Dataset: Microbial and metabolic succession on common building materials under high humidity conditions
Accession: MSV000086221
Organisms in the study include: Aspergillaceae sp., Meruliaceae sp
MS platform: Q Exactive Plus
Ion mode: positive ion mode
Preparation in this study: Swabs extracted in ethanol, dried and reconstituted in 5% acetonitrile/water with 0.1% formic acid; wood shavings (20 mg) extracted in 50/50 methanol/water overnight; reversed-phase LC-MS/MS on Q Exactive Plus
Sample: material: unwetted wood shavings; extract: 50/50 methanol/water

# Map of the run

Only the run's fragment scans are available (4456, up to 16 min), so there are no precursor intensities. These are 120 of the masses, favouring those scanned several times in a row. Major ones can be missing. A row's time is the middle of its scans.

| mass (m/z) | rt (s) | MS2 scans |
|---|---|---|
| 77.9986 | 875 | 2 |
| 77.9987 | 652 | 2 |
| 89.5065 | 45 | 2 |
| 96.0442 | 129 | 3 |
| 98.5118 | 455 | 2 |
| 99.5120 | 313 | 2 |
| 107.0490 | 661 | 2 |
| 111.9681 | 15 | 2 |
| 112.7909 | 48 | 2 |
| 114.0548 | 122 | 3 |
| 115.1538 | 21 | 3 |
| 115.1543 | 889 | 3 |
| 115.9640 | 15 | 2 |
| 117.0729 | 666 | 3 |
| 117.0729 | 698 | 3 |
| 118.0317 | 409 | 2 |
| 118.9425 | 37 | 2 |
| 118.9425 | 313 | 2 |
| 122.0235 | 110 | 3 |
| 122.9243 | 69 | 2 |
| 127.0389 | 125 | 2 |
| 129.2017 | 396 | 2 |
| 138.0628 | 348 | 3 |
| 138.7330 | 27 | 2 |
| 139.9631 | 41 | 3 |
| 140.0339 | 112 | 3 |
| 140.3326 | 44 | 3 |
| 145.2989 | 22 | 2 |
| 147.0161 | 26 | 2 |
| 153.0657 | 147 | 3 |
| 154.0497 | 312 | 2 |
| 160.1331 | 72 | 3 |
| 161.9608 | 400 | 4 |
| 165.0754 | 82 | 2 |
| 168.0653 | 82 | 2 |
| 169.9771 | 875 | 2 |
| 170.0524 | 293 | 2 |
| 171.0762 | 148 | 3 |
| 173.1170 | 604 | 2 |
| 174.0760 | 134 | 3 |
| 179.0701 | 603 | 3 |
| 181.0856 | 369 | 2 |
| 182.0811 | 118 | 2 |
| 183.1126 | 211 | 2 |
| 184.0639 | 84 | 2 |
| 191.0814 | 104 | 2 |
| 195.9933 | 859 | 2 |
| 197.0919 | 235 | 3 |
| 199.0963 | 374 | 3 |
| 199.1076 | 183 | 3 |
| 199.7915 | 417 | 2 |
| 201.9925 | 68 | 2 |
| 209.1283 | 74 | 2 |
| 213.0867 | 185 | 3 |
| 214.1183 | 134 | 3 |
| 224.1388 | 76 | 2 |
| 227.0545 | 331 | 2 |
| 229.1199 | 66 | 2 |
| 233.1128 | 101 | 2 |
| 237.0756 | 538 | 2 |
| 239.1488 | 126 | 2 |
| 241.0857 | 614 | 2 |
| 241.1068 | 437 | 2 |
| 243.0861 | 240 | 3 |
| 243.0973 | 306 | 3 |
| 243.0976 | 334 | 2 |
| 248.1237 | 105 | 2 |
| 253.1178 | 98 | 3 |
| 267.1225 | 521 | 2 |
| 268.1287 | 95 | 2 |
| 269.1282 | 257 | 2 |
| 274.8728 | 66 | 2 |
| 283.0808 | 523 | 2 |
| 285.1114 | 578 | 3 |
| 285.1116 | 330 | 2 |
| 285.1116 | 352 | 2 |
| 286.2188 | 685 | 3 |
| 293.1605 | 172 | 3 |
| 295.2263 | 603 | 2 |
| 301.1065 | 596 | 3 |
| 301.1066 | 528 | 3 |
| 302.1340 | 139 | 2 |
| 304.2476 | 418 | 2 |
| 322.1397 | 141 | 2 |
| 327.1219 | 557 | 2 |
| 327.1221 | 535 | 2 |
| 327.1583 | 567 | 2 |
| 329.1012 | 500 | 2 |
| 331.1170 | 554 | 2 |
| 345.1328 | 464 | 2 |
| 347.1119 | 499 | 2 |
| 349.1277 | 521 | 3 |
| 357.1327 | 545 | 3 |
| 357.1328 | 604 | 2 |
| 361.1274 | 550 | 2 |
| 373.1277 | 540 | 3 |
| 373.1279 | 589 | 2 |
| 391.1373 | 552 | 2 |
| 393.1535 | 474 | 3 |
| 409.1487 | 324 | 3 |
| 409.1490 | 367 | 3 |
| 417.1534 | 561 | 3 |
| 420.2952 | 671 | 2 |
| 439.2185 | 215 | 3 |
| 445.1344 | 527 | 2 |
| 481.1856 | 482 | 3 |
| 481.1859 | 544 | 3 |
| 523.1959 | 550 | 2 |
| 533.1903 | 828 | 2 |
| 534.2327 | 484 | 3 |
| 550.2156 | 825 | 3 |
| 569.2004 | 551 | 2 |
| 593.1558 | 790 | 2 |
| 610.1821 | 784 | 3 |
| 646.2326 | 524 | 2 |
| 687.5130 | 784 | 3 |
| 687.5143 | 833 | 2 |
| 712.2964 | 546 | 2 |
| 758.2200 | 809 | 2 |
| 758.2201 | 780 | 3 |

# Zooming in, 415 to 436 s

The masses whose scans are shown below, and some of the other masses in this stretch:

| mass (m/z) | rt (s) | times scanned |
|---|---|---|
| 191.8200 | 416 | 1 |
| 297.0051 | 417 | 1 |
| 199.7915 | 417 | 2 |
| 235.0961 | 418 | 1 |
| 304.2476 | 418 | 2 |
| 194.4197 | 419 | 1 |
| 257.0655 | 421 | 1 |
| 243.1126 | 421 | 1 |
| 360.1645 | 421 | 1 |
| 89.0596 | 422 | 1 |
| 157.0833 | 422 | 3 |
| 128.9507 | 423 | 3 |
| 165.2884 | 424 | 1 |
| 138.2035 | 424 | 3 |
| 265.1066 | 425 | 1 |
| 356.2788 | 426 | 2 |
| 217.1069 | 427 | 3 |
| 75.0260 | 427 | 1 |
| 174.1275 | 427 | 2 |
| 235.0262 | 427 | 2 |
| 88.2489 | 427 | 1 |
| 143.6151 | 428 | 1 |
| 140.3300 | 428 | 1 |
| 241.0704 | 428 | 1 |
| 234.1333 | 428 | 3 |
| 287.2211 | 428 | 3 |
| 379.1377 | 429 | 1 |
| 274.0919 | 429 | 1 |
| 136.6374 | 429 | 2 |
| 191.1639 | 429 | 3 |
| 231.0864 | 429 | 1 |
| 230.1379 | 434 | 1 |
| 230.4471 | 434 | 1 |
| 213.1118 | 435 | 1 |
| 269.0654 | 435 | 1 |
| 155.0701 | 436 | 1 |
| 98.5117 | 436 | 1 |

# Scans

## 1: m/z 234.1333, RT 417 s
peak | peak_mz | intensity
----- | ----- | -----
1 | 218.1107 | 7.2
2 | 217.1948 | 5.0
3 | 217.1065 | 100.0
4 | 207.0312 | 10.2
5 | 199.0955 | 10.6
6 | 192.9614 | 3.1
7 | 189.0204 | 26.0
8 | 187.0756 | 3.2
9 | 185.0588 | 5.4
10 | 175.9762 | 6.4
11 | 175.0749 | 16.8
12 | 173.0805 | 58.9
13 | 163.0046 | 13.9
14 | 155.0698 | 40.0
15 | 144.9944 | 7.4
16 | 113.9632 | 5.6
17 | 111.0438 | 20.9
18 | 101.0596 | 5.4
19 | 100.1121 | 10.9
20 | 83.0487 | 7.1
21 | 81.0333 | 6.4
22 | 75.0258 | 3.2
Composition C10H20NO5+; not identified further.
Peak assignments: 217.1065 C10H17O5+ | 199.0955 C10H15O4+ | 173.0805 C8H13O4+ | 155.0698 C8H11O3+ | 111.0438 C6H7O2+ | 101.0596 C5H9O2+ | 83.0487 C5H7O+ | 81.0333 C5H5O+

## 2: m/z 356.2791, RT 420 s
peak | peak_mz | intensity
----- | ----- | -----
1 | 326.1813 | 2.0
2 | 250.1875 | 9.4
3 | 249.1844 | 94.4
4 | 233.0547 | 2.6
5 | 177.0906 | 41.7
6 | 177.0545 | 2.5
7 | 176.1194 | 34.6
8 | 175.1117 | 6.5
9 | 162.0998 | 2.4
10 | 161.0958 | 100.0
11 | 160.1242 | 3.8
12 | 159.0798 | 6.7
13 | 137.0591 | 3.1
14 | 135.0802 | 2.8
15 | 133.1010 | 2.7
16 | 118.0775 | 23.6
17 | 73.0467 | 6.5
Tentatively 1,4-bis(2-tert-butylperoxypropan-2-yl)benzene, CC(C)(C)OOC(C)(C)c1ccc(C(C)(C)OOC(C)(C)C)cc1 (C20H34O4, [M+NH4]+).
Possible structures for C20H34O4 [M+NH4]+ (probability): 57% 1,4-bis(2-tert-butylperoxypropan-2-yl)benzene, CC(C)(C)OOC(C)(C)c1ccc(C(C)(C)OOC(C)(C)C)cc1 | 43% none of these
Peak assignments: 177.0906 C11H13O2+ | 176.1194 C12H16O+• | 175.1117 C12H15O+ | 161.0958 C11H13O+ | 159.0798 C11H11O+ | 118.0775 C9H10+•

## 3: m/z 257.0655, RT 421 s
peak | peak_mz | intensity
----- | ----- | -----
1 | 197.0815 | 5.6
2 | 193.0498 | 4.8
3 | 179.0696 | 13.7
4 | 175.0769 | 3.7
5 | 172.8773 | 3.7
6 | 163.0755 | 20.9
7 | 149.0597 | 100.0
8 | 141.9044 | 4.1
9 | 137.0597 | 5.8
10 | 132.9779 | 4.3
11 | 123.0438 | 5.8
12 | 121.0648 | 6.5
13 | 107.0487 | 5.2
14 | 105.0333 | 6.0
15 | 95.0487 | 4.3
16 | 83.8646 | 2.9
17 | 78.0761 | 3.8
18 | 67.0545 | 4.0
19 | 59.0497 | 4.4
Ion formula probably C11H13O7+.
Peak assignments: 193.0498 C10H9O4+ | 179.0696 C10H11O3+ | 149.0597 C9H9O2+ | 137.0597 C8H9O2+ | 123.0438 C7H7O2+ | 121.0648 C8H9O+ | 107.0487 C7H7O+ | 105.0333 C7H5O+ | 95.0487 C6H7O+ | 67.0545 C5H7+ | 59.0497 C3H7O+

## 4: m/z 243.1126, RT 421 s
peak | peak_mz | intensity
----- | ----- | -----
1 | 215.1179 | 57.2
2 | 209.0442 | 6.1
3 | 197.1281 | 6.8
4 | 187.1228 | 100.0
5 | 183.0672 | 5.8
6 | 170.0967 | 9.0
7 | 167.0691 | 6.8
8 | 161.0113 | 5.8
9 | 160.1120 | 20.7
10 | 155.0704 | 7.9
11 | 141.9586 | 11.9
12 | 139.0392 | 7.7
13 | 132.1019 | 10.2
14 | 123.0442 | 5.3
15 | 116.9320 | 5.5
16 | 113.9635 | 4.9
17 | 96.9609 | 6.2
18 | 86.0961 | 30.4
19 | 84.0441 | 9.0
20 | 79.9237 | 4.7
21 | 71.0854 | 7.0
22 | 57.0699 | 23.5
Ion formula probably C14H15N2O2+.
Possible structures (probability): 25% cyclo(-L-Phe-D-6-Hyp), O=C1C(Cc2ccccc2)N=C(O)C2(O)CCCN12 as [M+H-H2O]+ | 15% cyclo(6,7-en-Pro-Phe), O=C1NC(Cc2ccccc2)C(=O)N2CCC=C12 as [M+H]+ | 7% 3S-hydroxylcyclo(S-Pro-S-Phe), O=C1NC(Cc2ccccc2)C(=O)N2C(O)CCC12 as [M+H-H2O]+ | 53% none of these
Peak assignments: 215.1179 C13H15N2O+ | 187.1228 C12H15N2+ | 170.0967 C12H12N+ | 160.1120 C11H14N+ | 123.0442 C7H7O2+ | 84.0441 C4H6NO+ | 57.0699 C4H9+

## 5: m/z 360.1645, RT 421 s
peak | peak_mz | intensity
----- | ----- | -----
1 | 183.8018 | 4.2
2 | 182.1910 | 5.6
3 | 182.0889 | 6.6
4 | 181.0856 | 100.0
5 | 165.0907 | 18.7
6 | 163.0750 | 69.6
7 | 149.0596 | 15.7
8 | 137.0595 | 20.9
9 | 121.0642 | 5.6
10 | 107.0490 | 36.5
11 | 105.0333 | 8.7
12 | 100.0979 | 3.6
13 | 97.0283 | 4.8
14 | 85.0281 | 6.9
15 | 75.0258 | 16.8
C16H26NO8+; most likely C16H22O8 as [M+NH4]+. No structure assigned.
Peak assignments: 182.1910 C12H24N+ | 181.0856 C10H13O3+ | 165.0907 C10H13O2+ | 163.0750 C10H11O2+ | 149.0596 C9H9O2+ | 137.0595 C8H9O2+ | 121.0642 C8H9O+ | 107.0490 C7H7O+ | 105.0333 C7H5O+ | 97.0283 C5H5O2+ | 85.0281 C4H5O2+

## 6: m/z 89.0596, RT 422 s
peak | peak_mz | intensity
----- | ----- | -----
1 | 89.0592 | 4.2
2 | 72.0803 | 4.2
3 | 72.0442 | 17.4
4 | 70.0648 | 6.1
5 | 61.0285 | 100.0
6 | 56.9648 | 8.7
[M+H]+ of C4H8O2, probably Ethyl acetate, CCOC(C)=O.
Possible structures for C4H8O2 [M+H]+ (probability): 72% Ethyl acetate, CCOC(C)=O | 28% none of these
Peak assignments: 89.0592 C4H9O2+ (precursor) | 61.0285 C2H5O2+

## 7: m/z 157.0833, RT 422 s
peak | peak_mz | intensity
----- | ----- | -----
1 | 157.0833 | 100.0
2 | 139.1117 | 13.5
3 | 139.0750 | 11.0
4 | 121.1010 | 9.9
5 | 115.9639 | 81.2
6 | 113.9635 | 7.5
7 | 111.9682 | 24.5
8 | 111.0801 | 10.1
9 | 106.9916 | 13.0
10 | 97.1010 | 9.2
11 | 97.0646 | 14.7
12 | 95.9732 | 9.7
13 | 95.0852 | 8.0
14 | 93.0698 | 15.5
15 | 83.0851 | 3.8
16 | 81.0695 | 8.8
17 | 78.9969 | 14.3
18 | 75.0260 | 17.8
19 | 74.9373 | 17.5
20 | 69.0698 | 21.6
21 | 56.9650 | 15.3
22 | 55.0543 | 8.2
Composition C6H14NaO3+; not identified further. This ion alone may not settle the call. Some main peaks are unassigned, so the spectrum may be mixed.

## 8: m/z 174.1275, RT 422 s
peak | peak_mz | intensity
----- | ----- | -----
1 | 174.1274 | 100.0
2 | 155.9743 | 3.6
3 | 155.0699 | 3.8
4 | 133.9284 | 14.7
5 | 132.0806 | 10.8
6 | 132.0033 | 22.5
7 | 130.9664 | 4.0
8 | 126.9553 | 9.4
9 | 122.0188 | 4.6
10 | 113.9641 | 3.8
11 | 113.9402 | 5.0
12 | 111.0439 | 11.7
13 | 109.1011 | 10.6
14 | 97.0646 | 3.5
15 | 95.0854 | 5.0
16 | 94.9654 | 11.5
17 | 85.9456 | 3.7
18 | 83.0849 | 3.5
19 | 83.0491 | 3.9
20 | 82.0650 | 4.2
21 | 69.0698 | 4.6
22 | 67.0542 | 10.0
Ion formula probably C12H16N+. A better scan would help confirm this.

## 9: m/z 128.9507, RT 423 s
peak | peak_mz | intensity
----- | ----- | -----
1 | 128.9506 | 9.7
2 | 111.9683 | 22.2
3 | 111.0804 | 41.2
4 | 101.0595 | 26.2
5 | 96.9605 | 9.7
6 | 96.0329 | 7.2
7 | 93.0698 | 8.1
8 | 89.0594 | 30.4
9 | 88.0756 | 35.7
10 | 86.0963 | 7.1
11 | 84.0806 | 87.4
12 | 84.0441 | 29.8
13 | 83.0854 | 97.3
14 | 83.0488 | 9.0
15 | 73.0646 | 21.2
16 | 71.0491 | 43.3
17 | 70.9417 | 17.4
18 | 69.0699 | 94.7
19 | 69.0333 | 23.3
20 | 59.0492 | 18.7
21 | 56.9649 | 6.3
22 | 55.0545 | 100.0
Formula: undetermined. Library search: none.

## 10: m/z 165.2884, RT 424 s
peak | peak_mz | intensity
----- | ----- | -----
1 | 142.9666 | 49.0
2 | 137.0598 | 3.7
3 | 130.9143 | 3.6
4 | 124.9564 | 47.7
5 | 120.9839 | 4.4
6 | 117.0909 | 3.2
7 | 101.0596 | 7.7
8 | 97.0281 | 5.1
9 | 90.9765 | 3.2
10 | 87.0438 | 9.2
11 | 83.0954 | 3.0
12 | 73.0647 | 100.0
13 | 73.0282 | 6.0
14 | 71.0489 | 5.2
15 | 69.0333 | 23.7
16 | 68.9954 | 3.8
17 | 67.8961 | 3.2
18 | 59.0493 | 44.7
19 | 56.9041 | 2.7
Formula: undetermined. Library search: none.

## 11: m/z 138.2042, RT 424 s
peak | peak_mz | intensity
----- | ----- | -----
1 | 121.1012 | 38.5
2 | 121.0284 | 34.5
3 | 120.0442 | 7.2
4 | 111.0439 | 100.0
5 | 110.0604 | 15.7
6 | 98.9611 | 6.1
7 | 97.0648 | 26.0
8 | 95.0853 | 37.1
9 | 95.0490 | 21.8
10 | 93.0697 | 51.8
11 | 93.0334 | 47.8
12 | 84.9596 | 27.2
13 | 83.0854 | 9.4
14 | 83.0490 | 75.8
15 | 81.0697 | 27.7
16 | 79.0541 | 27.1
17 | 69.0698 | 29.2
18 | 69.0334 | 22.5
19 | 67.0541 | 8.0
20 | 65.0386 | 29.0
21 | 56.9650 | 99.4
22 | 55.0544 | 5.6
Formula: undetermined. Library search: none.

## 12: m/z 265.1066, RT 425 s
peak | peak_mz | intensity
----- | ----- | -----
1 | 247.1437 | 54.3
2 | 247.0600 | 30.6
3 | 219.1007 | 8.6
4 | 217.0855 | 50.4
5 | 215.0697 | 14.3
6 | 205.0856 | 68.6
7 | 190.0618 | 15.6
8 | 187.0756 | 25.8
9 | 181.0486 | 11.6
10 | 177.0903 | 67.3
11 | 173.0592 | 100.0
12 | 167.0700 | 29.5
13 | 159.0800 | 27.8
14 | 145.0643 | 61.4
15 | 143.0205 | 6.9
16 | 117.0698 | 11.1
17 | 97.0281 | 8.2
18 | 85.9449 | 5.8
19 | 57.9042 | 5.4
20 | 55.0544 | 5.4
C14H17O5+; most likely C14H16O5 as [M+H]+. No structure assigned.
Possible structures for C14H16O5 [M+H]+ (probability): 22% COC(=O)C=CC=Cc1cc(OC)c(O)c(OC)c1 | 11% COc1cc(C=C(C(C)=O)C(C)=O)cc(OC)c1O (in silico) | 4% COc1cc(C=CC(O)=CC(C)=O)cc(OC)c1O (in silico) | 63% none of these
Peak assignments: 219.1007 C13H15O3+ | 217.0855 C13H13O3+ | 215.0697 C13H11O3+ | 205.0856 C12H13O3+ | 190.0618 C11H10O3+• | 187.0756 C12H11O2+ | 181.0486 C9H9O4+ | 177.0903 C11H13O2+ | 173.0592 C11H9O2+ | 167.0700 C9H11O3+ | 159.0800 C11H11O+ | 145.0643 C10H9O+ | 117.0698 C9H9+ | 97.0281 C5H5O2+ | 55.0544 C4H7+

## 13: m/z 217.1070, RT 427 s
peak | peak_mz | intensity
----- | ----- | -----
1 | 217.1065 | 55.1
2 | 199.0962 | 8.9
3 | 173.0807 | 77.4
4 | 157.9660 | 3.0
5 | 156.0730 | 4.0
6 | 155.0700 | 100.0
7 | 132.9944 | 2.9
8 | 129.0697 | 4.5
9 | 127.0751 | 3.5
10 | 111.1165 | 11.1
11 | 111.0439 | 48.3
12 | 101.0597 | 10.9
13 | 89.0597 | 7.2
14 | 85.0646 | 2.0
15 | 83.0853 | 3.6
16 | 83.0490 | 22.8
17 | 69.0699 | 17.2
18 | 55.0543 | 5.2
Composition C10H17O5+; not identified further.
Peak assignments: 217.1065 C10H17O5+ (precursor) | 199.0962 C10H15O4+ | 173.0807 C8H13O4+ | 155.0700 C8H11O3+ | 111.1165 C8H15+ | 111.0439 C6H7O2+ | 101.0597 C5H9O2+ | 89.0597 C4H9O2+ | 83.0490 C5H7O+ | 69.0699 C5H9+ | 55.0543 C4H7+

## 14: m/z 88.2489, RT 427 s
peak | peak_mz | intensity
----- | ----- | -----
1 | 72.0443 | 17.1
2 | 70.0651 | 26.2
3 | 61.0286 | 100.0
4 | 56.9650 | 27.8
Formula: undetermined. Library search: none.

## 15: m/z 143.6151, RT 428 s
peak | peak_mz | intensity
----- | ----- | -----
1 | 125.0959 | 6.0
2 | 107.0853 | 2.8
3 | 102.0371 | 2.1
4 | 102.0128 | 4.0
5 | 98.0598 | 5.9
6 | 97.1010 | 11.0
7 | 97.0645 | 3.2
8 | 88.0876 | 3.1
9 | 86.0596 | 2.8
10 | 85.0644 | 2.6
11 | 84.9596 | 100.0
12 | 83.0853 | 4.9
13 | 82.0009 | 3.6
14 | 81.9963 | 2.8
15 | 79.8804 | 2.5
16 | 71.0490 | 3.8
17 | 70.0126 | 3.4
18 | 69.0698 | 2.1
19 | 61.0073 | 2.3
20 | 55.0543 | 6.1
Formula: undetermined. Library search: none.

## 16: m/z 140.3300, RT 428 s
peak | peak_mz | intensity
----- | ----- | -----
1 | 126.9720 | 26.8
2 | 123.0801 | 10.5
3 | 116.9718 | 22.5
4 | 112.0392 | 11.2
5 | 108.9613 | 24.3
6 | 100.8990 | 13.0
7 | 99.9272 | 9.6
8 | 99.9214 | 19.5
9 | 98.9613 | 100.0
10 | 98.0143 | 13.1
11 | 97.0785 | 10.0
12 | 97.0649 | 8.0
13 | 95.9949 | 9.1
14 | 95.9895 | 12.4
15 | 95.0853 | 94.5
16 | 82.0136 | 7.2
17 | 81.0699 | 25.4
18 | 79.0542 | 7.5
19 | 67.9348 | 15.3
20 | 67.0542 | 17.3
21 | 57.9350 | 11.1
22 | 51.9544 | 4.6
Formula: undetermined. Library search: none.

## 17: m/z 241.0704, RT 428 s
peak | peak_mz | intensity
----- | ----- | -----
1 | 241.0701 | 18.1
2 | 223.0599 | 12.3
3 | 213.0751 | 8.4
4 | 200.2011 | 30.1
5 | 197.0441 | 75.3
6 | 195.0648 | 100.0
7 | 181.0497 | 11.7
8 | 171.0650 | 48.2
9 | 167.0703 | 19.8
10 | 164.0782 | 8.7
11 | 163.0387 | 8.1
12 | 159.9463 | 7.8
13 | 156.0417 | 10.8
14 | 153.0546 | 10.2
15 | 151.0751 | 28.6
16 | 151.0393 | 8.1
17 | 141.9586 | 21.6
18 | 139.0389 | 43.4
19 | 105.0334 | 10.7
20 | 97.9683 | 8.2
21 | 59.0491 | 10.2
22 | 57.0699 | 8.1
C11H13O6+; most likely C11H12O6 as [M+H]+. No structure assigned.
Peak assignments: 241.0701 C11H13O6+ (precursor) | 223.0599 C11H11O5+ | 213.0751 C10H13O5+ | 197.0441 C9H9O5+ | 195.0648 C10H11O4+ | 181.0497 C9H9O4+ | 171.0650 C8H11O4+ | 167.0703 C9H11O3+ | 163.0387 C9H7O3+ | 156.0417 C7H8O4+• | 153.0546 C8H9O3+ | 151.0751 C9H11O2+ | 151.0393 C8H7O3+ | 139.0389 C7H7O3+ | 105.0334 C7H5O+ | 59.0491 C3H7O+ | 57.0699 C4H9+

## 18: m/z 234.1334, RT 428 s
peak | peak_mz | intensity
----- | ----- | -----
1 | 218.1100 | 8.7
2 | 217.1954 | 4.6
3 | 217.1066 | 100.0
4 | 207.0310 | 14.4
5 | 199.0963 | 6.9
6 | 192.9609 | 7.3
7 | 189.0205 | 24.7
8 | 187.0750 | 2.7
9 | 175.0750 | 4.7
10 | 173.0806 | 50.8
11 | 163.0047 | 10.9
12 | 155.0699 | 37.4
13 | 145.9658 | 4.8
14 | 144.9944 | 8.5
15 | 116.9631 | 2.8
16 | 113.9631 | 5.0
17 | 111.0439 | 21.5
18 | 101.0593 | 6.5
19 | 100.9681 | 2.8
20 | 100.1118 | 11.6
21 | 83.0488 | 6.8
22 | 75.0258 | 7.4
Tentatively Lactone G (AA-DEG), O=C1CCCCC(=O)OCCOCCO1 (C10H16O5, [M+NH4]+).
Possible structures for C10H16O5 [M+NH4]+ (probability): 53% Lactone G (AA-DEG), O=C1CCCCC(=O)OCCOCCO1 | 47% none of these
Peak assignments: 217.1066 C10H17O5+ | 199.0963 C10H15O4+ | 173.0806 C8H13O4+ | 155.0699 C8H11O3+ | 111.0439 C6H7O2+ | 101.0593 C5H9O2+ | 83.0488 C5H7O+

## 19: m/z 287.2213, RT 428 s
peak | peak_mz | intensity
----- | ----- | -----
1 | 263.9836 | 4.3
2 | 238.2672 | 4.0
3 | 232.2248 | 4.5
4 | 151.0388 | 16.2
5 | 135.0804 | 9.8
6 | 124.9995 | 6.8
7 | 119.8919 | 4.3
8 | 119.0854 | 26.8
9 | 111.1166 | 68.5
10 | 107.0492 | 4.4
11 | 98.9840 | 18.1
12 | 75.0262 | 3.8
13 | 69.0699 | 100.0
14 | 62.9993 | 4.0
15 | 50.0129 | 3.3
Best structure, with high confidence: 2,2,4-Trimethyl-1,3-pentadienol diisobutyrate, CC(C)C(=O)OCC(C)(C)C(OC(=O)C(C)C)C(C)C (C16H30O4, [M+H]+). Likely class: Carboxylic acids and derivatives.
Possible structures for C16H30O4 [M+H]+ (probability): 94% 2,2,4-Trimethyl-1,3-pentadienol diisobutyrate, CC(C)C(=O)OCC(C)(C)C(OC(=O)C(C)C)C(C)C | 6% none of these
Peak assignments: 135.0804 C9H11O+ | 119.0854 C9H11+ | 111.1166 C8H15+ | 107.0492 C7H7O+ | 69.0699 C5H9+

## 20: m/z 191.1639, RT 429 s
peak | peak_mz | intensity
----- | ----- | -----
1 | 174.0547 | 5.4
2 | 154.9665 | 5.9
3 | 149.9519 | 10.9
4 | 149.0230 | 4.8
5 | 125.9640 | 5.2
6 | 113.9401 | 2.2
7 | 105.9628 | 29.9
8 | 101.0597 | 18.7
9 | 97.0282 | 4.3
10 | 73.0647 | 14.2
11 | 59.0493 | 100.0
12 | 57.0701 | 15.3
C10H23O3+; most likely C10H22O3 as [M+H]+. No structure assigned. Likely class: Organooxygen compounds.
Possible structures for C10H22O3 [M+H]+ (probability): 18% 1-(1-butoxypropan-2-yloxy)propan-2-ol, CCCCOCC(C)OCC(C)O | 5% 2-(2-butoxypropoxy)propan-1-ol, CCCCOC(C)COC(C)CO | 77% none of these
Peak assignments: 101.0597 C5H9O2+ | 73.0647 C4H9O+ | 59.0493 C3H7O+ | 57.0701 C4H9+

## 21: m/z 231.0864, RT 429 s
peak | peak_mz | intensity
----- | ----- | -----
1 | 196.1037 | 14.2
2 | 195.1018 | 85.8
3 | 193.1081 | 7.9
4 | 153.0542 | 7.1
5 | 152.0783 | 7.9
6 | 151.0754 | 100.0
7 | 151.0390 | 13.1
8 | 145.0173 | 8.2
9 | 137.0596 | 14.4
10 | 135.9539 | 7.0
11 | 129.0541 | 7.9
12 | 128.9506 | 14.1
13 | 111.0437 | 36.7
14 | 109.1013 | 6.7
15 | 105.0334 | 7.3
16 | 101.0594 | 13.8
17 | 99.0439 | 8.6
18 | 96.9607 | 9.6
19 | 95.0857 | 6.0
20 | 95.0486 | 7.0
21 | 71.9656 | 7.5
Composition C10H15O6+; not identified further. This ion alone may not settle the call.
Peak assignments: 153.0542 C8H9O3+ | 151.0754 C9H11O2+ | 151.0390 C8H7O3+ | 137.0596 C8H9O2+ | 129.0541 C6H9O3+ | 111.0437 C6H7O2+ | 109.1013 C8H13+ | 105.0334 C7H5O+ | 101.0594 C5H9O2+ | 99.0439 C5H7O2+ | 95.0857 C7H11+ | 95.0486 C6H7O+

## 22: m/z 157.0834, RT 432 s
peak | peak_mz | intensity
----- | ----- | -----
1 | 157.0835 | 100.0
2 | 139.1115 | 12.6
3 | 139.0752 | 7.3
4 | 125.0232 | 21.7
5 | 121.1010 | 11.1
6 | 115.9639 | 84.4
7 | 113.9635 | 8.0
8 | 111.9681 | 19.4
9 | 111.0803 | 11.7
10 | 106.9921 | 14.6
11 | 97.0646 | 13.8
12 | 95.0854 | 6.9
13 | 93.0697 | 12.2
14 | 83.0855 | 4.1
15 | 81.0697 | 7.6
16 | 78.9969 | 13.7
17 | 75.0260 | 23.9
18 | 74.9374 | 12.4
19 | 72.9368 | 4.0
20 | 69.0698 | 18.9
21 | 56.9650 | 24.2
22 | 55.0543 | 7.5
Composition C6H14NaO3+; not identified further. This ion alone may not settle the call. Some main peaks are unassigned, so the spectrum may be mixed.

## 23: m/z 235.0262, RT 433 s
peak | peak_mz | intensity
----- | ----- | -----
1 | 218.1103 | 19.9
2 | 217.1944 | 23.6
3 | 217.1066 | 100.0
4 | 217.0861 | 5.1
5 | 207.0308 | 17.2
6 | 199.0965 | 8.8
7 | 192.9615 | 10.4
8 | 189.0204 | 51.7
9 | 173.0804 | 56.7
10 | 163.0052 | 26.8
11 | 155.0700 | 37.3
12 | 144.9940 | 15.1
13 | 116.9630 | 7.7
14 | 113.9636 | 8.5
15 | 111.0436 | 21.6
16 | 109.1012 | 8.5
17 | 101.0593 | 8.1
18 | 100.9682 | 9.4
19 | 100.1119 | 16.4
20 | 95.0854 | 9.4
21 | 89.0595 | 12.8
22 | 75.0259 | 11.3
Mass differences fit CO to 207.0308, CH2O2 to 189.0204, SO3 to 155.0700. Low-mass fragments fit 95.0854 C7H11+, 89.0595 C4H9O2+. Formula: undetermined. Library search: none.

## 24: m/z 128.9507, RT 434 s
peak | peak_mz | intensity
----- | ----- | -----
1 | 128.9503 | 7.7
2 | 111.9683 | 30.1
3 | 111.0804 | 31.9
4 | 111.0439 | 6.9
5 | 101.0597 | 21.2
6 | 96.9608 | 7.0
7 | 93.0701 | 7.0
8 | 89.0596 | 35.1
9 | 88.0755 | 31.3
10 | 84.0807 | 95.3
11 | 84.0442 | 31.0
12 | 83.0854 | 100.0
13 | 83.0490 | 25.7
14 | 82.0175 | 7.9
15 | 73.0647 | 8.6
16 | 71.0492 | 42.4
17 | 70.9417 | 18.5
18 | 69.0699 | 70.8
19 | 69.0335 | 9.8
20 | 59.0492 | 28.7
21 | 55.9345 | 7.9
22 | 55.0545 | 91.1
Formula: undetermined. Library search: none.

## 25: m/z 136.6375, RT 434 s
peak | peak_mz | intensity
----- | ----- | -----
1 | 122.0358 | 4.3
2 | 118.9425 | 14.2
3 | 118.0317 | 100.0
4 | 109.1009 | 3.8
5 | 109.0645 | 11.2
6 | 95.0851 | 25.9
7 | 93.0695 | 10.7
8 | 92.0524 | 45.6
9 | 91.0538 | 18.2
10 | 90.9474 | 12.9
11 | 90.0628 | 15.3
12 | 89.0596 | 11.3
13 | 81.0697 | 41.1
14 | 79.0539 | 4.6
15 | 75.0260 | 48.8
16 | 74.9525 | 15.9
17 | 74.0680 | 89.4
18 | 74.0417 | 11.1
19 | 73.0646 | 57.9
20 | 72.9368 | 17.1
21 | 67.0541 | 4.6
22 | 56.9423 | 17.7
Formula: undetermined. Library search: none.

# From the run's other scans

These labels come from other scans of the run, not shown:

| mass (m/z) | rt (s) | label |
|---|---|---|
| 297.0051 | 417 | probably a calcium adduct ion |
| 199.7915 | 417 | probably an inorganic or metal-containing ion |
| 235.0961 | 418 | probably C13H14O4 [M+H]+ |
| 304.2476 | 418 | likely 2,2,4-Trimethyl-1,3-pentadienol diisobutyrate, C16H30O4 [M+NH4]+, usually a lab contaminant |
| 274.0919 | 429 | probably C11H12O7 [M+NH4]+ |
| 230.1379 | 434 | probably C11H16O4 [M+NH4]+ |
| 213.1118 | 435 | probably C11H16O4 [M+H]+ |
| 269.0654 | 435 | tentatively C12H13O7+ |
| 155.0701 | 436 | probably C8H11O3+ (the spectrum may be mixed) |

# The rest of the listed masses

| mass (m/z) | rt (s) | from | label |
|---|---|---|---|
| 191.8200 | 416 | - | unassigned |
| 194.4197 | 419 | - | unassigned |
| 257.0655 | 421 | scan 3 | tentatively C11H13O7+ |
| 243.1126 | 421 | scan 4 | tentatively C14H15N2O2+ |
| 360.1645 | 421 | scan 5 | probably C16H22O8 [M+NH4]+ |
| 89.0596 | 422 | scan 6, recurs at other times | likely Ethyl acetate, C4H8O2 [M+H]+, usually a lab contaminant (perhaps background, or a peak's tail) |
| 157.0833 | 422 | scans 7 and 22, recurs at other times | probably C6H14NaO3+ (the spectrum may be mixed) (perhaps background, or a peak's tail) |
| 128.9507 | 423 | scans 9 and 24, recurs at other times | unassigned (perhaps background, or a peak's tail) |
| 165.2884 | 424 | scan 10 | unassigned |
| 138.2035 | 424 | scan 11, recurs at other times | unassigned (perhaps background, or a peak's tail) |
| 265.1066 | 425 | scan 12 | probably C14H16O5 [M+H]+ |
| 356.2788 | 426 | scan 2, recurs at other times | tentatively 1,4-bis(2-tert-butylperoxypropan-2-yl)benzene, C20H34O4 [M+NH4]+, usually a lab contaminant (perhaps background, or a peak's tail) |
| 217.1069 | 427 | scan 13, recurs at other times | C10H17O5+ (perhaps background, or a peak's tail) |
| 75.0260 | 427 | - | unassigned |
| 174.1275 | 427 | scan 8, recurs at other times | tentatively C12H16N+ (perhaps background, or a peak's tail) |
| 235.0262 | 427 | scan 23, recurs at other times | unassigned (perhaps background, or a peak's tail) |
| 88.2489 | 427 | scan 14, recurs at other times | unassigned (perhaps background, or a peak's tail) |
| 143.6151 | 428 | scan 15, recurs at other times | unassigned (perhaps background, or a peak's tail) |
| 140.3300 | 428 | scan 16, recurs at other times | unassigned (perhaps background, or a peak's tail) |
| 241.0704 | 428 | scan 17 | probably C11H12O6 [M+H]+ |
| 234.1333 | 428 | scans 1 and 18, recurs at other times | tentatively Lactone G (AA-DEG), C10H16O5 [M+NH4]+, usually a lab contaminant (perhaps background, or a peak's tail) |
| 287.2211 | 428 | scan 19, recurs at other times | 2,2,4-Trimethyl-1,3-pentadienol diisobutyrate, C16H30O4 [M+H]+, usually a lab contaminant (perhaps background, or a peak's tail) |
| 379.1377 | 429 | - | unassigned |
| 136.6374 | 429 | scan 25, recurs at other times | unassigned (perhaps background, or a peak's tail) |
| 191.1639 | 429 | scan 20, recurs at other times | probably C10H22O3 [M+H]+ (perhaps background, or a peak's tail) |
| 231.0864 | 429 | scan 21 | probably C10H15O6+ |
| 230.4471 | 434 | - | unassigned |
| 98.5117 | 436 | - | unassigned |